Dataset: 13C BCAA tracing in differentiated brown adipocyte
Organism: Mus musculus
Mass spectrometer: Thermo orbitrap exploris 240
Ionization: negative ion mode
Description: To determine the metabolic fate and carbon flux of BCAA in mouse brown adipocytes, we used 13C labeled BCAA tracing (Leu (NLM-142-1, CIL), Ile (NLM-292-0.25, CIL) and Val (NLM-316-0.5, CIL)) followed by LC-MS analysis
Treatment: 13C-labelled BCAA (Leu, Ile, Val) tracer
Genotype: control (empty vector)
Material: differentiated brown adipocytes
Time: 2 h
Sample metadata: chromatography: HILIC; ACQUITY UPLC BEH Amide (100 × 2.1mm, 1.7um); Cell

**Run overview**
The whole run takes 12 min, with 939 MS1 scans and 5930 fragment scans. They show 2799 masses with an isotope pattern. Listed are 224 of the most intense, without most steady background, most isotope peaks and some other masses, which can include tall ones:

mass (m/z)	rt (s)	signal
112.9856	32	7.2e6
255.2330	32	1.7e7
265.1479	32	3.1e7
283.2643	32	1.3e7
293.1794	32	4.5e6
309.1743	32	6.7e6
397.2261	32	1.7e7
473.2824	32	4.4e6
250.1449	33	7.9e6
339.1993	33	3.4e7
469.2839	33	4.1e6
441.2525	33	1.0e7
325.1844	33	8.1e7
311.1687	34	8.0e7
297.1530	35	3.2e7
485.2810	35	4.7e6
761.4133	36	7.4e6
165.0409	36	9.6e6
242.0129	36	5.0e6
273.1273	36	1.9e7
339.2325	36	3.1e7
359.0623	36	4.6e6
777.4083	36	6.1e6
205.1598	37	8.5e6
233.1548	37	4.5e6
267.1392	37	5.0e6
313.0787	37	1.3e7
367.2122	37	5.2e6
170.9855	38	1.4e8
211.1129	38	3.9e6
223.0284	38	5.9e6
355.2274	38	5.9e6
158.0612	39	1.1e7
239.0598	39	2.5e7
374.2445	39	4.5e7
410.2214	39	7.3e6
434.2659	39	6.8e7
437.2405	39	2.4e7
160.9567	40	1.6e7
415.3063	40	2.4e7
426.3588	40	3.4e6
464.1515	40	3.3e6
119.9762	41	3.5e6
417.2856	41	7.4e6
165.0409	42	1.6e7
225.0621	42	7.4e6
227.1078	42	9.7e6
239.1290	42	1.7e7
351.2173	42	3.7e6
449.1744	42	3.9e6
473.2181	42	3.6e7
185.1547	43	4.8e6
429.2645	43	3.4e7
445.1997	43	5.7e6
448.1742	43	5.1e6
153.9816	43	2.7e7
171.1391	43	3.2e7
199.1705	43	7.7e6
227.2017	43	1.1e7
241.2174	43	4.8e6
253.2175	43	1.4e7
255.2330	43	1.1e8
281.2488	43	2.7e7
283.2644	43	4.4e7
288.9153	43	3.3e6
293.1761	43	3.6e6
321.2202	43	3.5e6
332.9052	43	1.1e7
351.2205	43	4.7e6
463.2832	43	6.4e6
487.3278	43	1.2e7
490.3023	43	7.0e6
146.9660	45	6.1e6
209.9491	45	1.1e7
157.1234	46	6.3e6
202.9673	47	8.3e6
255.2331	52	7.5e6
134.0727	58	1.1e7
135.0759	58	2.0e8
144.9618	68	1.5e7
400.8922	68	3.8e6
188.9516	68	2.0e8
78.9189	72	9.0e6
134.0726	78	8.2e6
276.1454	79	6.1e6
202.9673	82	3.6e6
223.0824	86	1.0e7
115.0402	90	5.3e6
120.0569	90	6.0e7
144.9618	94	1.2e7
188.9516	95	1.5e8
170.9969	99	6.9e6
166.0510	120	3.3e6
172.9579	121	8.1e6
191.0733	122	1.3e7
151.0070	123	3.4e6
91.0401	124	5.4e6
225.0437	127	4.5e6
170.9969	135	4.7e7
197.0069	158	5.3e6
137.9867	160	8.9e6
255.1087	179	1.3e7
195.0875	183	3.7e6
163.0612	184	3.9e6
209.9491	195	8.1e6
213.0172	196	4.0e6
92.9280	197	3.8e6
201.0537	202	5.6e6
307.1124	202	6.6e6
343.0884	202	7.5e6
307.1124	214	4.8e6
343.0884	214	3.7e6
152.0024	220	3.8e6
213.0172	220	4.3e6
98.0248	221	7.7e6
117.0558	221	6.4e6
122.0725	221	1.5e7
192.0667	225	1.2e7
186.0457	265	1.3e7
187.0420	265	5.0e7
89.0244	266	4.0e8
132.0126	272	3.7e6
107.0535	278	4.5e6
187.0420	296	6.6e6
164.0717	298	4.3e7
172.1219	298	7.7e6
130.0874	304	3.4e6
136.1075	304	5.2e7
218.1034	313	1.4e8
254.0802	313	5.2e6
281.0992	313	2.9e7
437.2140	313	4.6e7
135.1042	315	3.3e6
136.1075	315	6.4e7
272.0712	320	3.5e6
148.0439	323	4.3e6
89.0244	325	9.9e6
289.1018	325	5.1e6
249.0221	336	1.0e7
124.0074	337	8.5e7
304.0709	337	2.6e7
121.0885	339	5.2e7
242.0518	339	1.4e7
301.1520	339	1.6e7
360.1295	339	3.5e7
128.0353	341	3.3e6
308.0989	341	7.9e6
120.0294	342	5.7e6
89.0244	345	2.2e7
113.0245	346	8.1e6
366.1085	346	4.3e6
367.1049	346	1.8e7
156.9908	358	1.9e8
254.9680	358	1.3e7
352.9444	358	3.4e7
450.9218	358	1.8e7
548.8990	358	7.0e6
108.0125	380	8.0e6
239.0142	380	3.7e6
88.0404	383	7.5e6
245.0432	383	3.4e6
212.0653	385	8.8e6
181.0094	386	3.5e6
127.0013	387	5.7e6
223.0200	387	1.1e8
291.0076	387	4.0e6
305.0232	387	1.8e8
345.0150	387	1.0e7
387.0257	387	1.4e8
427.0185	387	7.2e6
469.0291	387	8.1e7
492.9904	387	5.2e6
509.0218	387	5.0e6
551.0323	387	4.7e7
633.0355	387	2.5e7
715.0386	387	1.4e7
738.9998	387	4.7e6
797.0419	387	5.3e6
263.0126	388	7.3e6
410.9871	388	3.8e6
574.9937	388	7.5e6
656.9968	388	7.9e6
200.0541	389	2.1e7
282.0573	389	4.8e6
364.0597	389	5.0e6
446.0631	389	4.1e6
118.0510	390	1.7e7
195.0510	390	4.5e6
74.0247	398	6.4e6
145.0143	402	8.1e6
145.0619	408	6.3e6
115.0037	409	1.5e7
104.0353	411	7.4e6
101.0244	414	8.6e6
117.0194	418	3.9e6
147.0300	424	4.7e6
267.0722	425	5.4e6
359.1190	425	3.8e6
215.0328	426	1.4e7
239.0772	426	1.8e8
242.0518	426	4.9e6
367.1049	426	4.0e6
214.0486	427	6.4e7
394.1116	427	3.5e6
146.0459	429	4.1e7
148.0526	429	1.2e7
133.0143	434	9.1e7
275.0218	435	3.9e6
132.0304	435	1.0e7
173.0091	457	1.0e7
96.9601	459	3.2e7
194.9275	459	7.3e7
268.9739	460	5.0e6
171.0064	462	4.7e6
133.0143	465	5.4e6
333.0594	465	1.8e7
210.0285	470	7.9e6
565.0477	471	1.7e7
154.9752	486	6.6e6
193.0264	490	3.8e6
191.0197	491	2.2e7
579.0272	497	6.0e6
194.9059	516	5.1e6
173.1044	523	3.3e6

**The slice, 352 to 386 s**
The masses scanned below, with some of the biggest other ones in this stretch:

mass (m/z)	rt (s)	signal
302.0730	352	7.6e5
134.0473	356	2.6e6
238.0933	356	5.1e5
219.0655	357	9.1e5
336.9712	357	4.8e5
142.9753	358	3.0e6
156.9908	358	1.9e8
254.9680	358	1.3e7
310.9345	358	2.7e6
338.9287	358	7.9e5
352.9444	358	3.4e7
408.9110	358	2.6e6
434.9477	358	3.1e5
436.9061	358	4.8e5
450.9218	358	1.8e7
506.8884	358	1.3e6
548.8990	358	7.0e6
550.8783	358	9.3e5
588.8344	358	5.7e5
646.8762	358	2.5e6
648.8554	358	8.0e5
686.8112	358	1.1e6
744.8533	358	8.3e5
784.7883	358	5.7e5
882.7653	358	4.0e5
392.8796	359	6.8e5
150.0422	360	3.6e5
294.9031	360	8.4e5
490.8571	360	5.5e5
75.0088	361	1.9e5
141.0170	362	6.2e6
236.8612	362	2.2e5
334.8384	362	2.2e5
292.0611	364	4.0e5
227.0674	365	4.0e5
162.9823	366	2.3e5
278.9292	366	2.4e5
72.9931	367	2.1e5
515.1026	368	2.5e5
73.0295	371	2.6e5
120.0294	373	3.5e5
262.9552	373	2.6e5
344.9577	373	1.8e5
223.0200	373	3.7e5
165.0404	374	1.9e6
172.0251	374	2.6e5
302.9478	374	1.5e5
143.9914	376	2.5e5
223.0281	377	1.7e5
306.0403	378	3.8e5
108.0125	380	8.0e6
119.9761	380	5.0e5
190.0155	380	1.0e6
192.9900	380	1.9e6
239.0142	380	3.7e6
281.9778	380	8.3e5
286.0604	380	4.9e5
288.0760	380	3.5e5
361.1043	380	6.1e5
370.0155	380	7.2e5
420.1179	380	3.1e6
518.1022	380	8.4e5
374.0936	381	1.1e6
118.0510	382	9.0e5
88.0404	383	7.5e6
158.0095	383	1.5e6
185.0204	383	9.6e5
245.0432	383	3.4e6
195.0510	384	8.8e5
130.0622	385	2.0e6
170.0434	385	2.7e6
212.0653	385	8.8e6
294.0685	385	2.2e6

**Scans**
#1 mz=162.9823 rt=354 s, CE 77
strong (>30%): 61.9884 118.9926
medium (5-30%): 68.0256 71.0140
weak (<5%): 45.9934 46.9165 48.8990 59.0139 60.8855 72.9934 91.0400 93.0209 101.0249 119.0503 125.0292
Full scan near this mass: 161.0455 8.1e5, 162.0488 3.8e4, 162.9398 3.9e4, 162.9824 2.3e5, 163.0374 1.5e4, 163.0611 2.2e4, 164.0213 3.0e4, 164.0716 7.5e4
Best ion formula, uncertain: C3F5O2-. This spectrum alone may not be enough to confirm it. Some main peaks are unassigned, so the spectrum may be mixed.

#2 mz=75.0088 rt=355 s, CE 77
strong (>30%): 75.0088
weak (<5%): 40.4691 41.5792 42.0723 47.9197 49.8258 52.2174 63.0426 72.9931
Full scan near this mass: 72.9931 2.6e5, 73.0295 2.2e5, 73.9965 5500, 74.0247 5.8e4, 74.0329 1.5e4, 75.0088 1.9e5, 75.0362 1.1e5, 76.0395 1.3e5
Likely formula C2H4O3 ([M-H]-, ion C2H3O3-).

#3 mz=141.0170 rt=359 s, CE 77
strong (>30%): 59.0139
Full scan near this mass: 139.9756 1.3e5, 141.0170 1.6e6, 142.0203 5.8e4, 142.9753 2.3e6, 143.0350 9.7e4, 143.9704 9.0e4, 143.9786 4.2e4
Reads as salt cluster ion (C4H6O4Na-). A better scan would help confirm this.

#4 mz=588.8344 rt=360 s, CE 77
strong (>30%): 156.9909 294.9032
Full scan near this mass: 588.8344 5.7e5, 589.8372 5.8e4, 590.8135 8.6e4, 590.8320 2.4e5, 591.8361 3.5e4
Reads as salt cluster ion (C8H7O14ClF3Na4K2-).

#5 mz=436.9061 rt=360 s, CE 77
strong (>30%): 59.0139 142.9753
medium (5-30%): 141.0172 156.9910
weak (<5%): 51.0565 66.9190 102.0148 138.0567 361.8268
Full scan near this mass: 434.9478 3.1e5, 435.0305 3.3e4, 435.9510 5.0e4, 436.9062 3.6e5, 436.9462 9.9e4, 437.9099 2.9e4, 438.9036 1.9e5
Reads as salt cluster ion (C5H7O14PNa5-).

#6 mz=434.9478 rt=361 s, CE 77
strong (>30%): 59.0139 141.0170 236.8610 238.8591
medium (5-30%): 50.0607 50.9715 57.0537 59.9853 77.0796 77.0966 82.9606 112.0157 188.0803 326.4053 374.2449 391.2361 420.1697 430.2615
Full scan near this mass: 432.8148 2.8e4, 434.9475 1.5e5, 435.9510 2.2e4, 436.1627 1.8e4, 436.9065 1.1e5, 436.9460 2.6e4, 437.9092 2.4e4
Reads as salt cluster ion (C8H15O12PNaK2-).

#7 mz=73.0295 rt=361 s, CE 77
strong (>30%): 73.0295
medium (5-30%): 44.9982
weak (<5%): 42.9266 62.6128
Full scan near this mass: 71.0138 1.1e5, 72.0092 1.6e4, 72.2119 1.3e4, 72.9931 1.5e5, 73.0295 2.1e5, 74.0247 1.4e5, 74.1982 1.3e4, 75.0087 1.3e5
The ion is C3H5O2-. A better scan would help confirm this.
Structure candidates for C3H6O2 [M-H]-, most likely first: propionate, CCC(=O)O, p=0.29; something else, p=0.71
Annotated peaks: 73.0295: C3H5O2- precursor; 44.9982: CHO2- (C2H4 lost)

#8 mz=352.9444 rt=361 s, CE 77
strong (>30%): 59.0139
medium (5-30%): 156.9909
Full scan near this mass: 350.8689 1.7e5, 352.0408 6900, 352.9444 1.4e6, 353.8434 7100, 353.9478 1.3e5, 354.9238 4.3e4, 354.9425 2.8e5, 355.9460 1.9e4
Reads as salt cluster ion (C6H12O10PK2-).

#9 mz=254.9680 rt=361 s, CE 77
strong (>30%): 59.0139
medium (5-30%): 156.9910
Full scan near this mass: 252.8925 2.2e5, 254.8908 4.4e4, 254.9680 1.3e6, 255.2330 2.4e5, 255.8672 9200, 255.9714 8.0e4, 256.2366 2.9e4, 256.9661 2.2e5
Reads as salt cluster ion (C6H9O6K2-). A better scan would help confirm this.

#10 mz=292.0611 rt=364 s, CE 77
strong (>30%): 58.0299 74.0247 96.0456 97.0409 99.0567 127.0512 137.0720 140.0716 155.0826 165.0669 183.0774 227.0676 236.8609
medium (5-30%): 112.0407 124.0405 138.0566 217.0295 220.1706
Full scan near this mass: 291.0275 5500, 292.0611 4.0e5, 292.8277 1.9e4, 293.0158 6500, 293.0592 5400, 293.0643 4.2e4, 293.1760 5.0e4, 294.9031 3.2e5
Best ion formula, uncertain: C9H14N3O6S-.
Annotated peaks: 227.0676: C9H11N2O5- (H3NOS lost); 217.0295: C7H9N2O4S- (C2H5NO2 lost); 183.0774: C8H11N2O3-; 165.0669: C8H9N2O2-; 155.0826: C7H11N2O2-; 140.0716: C7H10NO2-; 138.0566: C7H8NO2-; 137.0720: C7H9N2O-; 127.0512: C5H7N2O2-; 124.0405: C6H6NO2-; 112.0407: C5H6NO2-; 99.0567: C4H7N2O-; 97.0409: C4H5N2O-; 96.0456: C5H6NO-; 74.0247: C2H4NO2-; 58.0299: C2H4NO-

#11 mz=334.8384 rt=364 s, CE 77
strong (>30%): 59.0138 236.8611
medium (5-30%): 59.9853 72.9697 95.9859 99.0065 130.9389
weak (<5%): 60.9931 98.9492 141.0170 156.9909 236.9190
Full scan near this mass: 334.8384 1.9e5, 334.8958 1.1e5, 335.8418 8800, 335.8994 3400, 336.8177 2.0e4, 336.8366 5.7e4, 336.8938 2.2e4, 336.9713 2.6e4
Likely inorganic or metal-containing ion.

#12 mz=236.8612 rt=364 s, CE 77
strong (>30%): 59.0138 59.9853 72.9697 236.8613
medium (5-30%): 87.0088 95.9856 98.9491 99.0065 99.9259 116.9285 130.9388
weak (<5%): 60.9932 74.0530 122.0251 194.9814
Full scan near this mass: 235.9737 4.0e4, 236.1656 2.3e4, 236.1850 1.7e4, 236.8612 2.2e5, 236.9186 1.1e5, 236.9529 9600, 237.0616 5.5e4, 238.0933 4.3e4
Likely inorganic or metal-containing ion. The spectrum may be mixed.

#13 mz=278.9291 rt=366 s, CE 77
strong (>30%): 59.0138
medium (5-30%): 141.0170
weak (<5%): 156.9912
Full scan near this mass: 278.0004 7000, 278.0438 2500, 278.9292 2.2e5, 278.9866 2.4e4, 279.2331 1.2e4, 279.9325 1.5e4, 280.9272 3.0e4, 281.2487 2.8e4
Reads as salt cluster ion (C4H6O8ClNaK-).

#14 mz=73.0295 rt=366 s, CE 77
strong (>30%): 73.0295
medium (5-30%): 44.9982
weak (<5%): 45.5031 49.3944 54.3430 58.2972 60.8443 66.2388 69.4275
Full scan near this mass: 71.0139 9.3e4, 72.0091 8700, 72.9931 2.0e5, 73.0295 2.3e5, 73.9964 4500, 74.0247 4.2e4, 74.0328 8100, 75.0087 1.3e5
The ion is C3H5O2-. A better scan would help confirm this.
Structure candidates for C3H6O2 [M-H]-, most likely first: propionate, CCC(=O)O, p=0.29; something else, p=0.71
Annotated peaks: 73.0295: C3H5O2- precursor; 44.9982: CHO2- (C2H4 lost)

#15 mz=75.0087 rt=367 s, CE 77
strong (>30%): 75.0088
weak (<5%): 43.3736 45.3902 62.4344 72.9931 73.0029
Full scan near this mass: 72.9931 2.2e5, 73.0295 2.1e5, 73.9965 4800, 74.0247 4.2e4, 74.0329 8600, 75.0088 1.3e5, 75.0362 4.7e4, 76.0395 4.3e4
The ion is C2H3O3-. A better scan would help confirm this.

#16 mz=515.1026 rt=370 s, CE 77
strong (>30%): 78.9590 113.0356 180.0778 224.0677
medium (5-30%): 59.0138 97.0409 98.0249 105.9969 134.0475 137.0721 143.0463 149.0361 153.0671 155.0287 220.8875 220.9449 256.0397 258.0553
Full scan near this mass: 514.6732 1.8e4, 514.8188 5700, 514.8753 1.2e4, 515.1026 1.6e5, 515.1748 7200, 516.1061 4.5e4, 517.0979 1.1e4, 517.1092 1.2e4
Best ion formula, uncertain: C18H23N6O8S2-.
Annotated peaks: 224.0677: C9H10N3O4-; 180.0778: C8H10N3O2-; 155.0287: C6H7N2OS-; 153.0671: C7H9N2O2-; 149.0361: C7H5N2O2-; 143.0463: C5H7N2O3-; 137.0721: C7H9N2O-; 134.0475: C5H4N5-; 113.0356: C4H5N2O2-; 105.9969: C2H4NO2S-; 98.0249: C4H4NO2-; 97.0409: C4H5N2O-; 59.0138: C2H3O2-

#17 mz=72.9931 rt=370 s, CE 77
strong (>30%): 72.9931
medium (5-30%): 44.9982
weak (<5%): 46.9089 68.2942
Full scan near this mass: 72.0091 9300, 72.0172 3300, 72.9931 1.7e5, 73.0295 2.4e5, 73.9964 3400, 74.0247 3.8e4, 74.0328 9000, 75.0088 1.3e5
Likely formula C2H2O3 ([M-H]-, ion C2HO3-). A better scan would help confirm this. The spectrum may be mixed.
Structure candidates for C2H2O3 [M-H]-, most likely first: glyoxylate, O=CC(=O)O, p=0.45; 2,4-dioxabicyclo[1.1.0]butan-1-ol, OC12OC1O2, p=0.07; 3-hydroxyoxiran-2-one, O=C1OC1O, p=0.03; dioxet-3-ol, Oc1coo1, p=0.03; something else, p=0.42
Annotated peaks: 72.9931: C2HO3- precursor; 44.9982: CHO2- (CO lost)

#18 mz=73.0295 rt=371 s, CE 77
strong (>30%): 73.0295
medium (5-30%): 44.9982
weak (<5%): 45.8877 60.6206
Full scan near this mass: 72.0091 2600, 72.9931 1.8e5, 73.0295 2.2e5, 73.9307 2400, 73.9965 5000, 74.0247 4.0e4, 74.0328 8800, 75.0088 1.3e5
The ion is C3H5O2-. A better scan would help confirm this.
Structure candidates for C3H6O2 [M-H]-, most likely first: propionate, CCC(=O)O, p=0.26; something else, p=0.74
Annotated peaks: 73.0295: C3H5O2- precursor; 44.9982: CHO2- (C2H4 lost)

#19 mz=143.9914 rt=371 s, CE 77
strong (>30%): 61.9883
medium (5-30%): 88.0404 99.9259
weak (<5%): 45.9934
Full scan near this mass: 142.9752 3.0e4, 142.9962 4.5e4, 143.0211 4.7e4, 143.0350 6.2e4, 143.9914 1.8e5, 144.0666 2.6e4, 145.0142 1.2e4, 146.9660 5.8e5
Reads as salt cluster ion (C2H3NO5Na-). A better scan would help confirm this.

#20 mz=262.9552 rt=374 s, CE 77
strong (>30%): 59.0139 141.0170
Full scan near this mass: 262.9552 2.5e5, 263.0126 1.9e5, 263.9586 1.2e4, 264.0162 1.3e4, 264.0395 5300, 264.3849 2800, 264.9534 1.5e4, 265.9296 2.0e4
Reads as salt cluster ion (C4H6O8ClNa2-).

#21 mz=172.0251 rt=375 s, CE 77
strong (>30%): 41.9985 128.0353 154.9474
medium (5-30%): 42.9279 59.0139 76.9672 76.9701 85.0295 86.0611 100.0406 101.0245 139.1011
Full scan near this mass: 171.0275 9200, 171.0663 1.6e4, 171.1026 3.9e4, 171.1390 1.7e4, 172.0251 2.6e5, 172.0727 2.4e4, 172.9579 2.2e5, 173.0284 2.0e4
Likely formula C6H7NO5 ([M-H]-, ion C6H6NO5-).
Annotated peaks: 128.0353: C5H6NO3- (CO2 lost); 101.0245: C4H5O3- (C2HNO2 lost); 100.0406: C4H6NO2- (C2O3 lost); 85.0295: C4H5O2- (C2HNO3 lost); 59.0139: C2H3O2-; 41.9985: CNO-

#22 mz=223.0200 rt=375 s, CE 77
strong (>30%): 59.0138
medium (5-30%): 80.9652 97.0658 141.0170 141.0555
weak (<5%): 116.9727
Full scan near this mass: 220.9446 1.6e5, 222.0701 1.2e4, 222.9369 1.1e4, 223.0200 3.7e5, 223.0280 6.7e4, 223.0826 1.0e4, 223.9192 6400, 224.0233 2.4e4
Reads as salt cluster ion (C6H9O6Na2-).

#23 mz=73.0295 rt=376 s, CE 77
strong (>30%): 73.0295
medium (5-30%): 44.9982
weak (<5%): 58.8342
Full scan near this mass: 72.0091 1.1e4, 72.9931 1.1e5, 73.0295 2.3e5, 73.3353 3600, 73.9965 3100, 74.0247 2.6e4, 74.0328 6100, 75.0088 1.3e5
The ion is C3H5O2-. A better scan would help confirm this.
Structure candidates for C3H6O2 [M-H]-, most likely first: propionate, CCC(=O)O, p=0.26; something else, p=0.74
Annotated peaks: 73.0295: C3H5O2- precursor; 44.9982: CHO2- (C2H4 lost)

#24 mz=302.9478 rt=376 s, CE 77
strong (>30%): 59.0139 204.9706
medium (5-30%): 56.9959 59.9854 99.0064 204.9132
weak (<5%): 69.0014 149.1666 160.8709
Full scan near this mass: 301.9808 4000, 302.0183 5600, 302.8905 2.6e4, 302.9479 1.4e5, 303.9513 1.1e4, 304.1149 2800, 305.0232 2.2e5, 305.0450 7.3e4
Precursor loses H3PO4 to 204.9706. Fragments with one fitting formula: 59.0139 C2H3O2-.

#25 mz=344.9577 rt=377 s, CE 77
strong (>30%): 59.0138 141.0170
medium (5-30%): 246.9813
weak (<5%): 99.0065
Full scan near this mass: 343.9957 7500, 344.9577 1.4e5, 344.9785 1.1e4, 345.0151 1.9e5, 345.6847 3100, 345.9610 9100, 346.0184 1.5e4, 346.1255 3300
Fragments with one fitting formula: 59.0138 C2H3O2-. The spectrum may be mixed.

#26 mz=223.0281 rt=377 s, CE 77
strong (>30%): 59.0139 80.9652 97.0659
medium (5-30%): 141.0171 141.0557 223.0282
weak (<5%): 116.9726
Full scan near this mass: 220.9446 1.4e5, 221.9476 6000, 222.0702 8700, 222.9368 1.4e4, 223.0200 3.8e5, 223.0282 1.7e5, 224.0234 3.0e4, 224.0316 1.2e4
Likely formula C7H12O6S ([M-H]-, ion C7H11O6S-). The spectrum may be mixed.
Annotated peaks: 223.0282: C7H11O6S- precursor; 141.0557: C7H9O3- (H2O3S lost); 97.0659: C6H9O-; 80.9652: HO3S-; 59.0139: C2H3O2-

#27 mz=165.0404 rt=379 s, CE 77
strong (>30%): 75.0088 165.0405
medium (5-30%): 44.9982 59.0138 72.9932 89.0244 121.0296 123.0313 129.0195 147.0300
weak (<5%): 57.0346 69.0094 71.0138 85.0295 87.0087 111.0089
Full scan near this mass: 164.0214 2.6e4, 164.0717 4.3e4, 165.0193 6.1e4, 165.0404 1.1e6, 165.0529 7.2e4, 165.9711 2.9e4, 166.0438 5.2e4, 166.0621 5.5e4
The ion is C5H9O6-.
Annotated peaks: 165.0405: C5H9O6- precursor; 147.0300: C5H7O5- (H2O lost); 129.0195: C5H5O4- (2 H2O lost); 89.0244: C3H5O3- (C2H4O3 lost); 75.0088: C2H3O3- (C3H6O3 lost); 72.9932: C2HO3- (C3H8O3 lost); 71.0138: C3H3O2- (C2H6O4 lost); 59.0138: C2H3O2-; 57.0346: C3H5O-; 44.9982: CHO2-

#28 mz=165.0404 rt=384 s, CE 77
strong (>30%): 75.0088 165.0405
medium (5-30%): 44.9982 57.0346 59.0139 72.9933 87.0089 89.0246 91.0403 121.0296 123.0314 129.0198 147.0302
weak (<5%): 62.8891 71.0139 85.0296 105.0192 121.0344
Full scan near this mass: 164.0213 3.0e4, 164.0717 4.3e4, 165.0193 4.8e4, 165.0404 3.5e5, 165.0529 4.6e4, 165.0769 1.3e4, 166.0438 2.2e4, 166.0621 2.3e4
The ion is C5H9O6-.
Annotated peaks: 165.0405: C5H9O6- precursor; 147.0302: C5H7O5- (H2O lost); 129.0198: C5H5O4- (2 H2O lost); 105.0192: C3H5O4- (C2H4O2 lost); 91.0403: C3H7O3- (C2H2O3 lost); 89.0246: C3H5O3- (C2H4O3 lost); 87.0089: C3H3O3- (C2H6O3 lost); 85.0296: C4H5O2- (CH4O4 lost); 75.0088: C2H3O3- (C3H6O3 lost); 72.9933: C2HO3- (C3H8O3 lost); 59.0139: C2H3O2-; 57.0346: C3H5O-; 44.9982: CHO2-

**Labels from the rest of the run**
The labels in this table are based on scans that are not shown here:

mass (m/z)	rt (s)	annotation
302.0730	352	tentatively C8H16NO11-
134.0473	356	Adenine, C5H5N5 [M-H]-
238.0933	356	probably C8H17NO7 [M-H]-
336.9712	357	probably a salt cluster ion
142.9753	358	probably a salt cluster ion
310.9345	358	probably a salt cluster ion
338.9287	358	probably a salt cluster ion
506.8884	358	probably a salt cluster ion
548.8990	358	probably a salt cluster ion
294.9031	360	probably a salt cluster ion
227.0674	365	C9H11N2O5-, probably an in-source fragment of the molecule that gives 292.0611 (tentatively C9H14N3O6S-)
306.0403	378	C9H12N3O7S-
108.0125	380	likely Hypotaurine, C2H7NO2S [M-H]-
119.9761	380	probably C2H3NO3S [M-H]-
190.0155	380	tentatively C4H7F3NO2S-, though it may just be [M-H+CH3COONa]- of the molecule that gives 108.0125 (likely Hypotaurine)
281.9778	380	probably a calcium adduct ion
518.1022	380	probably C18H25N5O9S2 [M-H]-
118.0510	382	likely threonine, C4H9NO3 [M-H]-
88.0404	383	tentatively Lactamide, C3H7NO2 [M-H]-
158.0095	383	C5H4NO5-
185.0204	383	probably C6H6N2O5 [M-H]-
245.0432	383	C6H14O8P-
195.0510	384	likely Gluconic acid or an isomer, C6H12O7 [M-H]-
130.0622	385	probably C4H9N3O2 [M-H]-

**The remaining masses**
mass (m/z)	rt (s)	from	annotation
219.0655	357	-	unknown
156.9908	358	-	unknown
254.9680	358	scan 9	probably a salt cluster ion
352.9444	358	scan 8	probably a salt cluster ion
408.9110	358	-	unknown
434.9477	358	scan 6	probably a salt cluster ion
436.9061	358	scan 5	probably a salt cluster ion
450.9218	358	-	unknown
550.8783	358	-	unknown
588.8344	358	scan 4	probably a salt cluster ion
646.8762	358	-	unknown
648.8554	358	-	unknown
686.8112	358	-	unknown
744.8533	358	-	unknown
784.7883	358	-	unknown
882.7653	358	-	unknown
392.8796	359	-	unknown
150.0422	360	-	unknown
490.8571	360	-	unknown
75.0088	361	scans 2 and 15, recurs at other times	probably C2H4O3 [M-H]- (perhaps background, or a peak's tail)
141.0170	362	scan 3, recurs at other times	probably a salt cluster ion (perhaps background, or a peak's tail)
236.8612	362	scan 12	probably an inorganic or metal-containing ion
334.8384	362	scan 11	probably an inorganic or metal-containing ion
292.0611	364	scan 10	tentatively C9H14N3O6S-
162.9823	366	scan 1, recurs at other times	tentatively C3F5O2- (the spectrum may be mixed) (perhaps background, or a peak's tail)
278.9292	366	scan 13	probably a salt cluster ion
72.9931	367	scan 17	probably C2H2O3 [M-H]- (the spectrum may be mixed)
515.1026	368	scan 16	tentatively C18H23N6O8S2-
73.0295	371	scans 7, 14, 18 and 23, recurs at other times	probably C3H5O2- (perhaps background, or a peak's tail)
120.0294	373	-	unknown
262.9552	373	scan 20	probably a salt cluster ion
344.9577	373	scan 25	unknown
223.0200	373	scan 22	probably a salt cluster ion
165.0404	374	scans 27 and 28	C5H9O6-
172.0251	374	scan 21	probably C6H7NO5 [M-H]-
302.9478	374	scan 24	unknown
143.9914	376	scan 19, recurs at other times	probably a salt cluster ion (perhaps background, or a peak's tail)
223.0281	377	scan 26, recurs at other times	probably C7H12O6S [M-H]- (the spectrum may be mixed) (perhaps background, or a peak's tail)
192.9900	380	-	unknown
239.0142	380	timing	probably [2M+Na-2H]- of the molecule that gives 108.0125 (likely Hypotaurine)
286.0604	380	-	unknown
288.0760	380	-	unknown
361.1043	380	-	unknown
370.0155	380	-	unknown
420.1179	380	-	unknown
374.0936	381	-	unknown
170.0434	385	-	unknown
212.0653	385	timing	probably [M-H+CH3COONa]- of the molecule that gives 130.0622 (C4H9N3O2)
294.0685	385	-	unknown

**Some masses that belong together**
- At 380 s, 2 masses probably come from one molecule, likely Hypotaurine (C2H7NO2S): 108.0125 [M-H]- and 239.0142 [2M+Na-2H]-.
- At 385 s, 2 masses probably come from one molecule, C4H9N3O2: 130.0622 [M-H]- and 212.0653 [M-H+CH3COONa]-.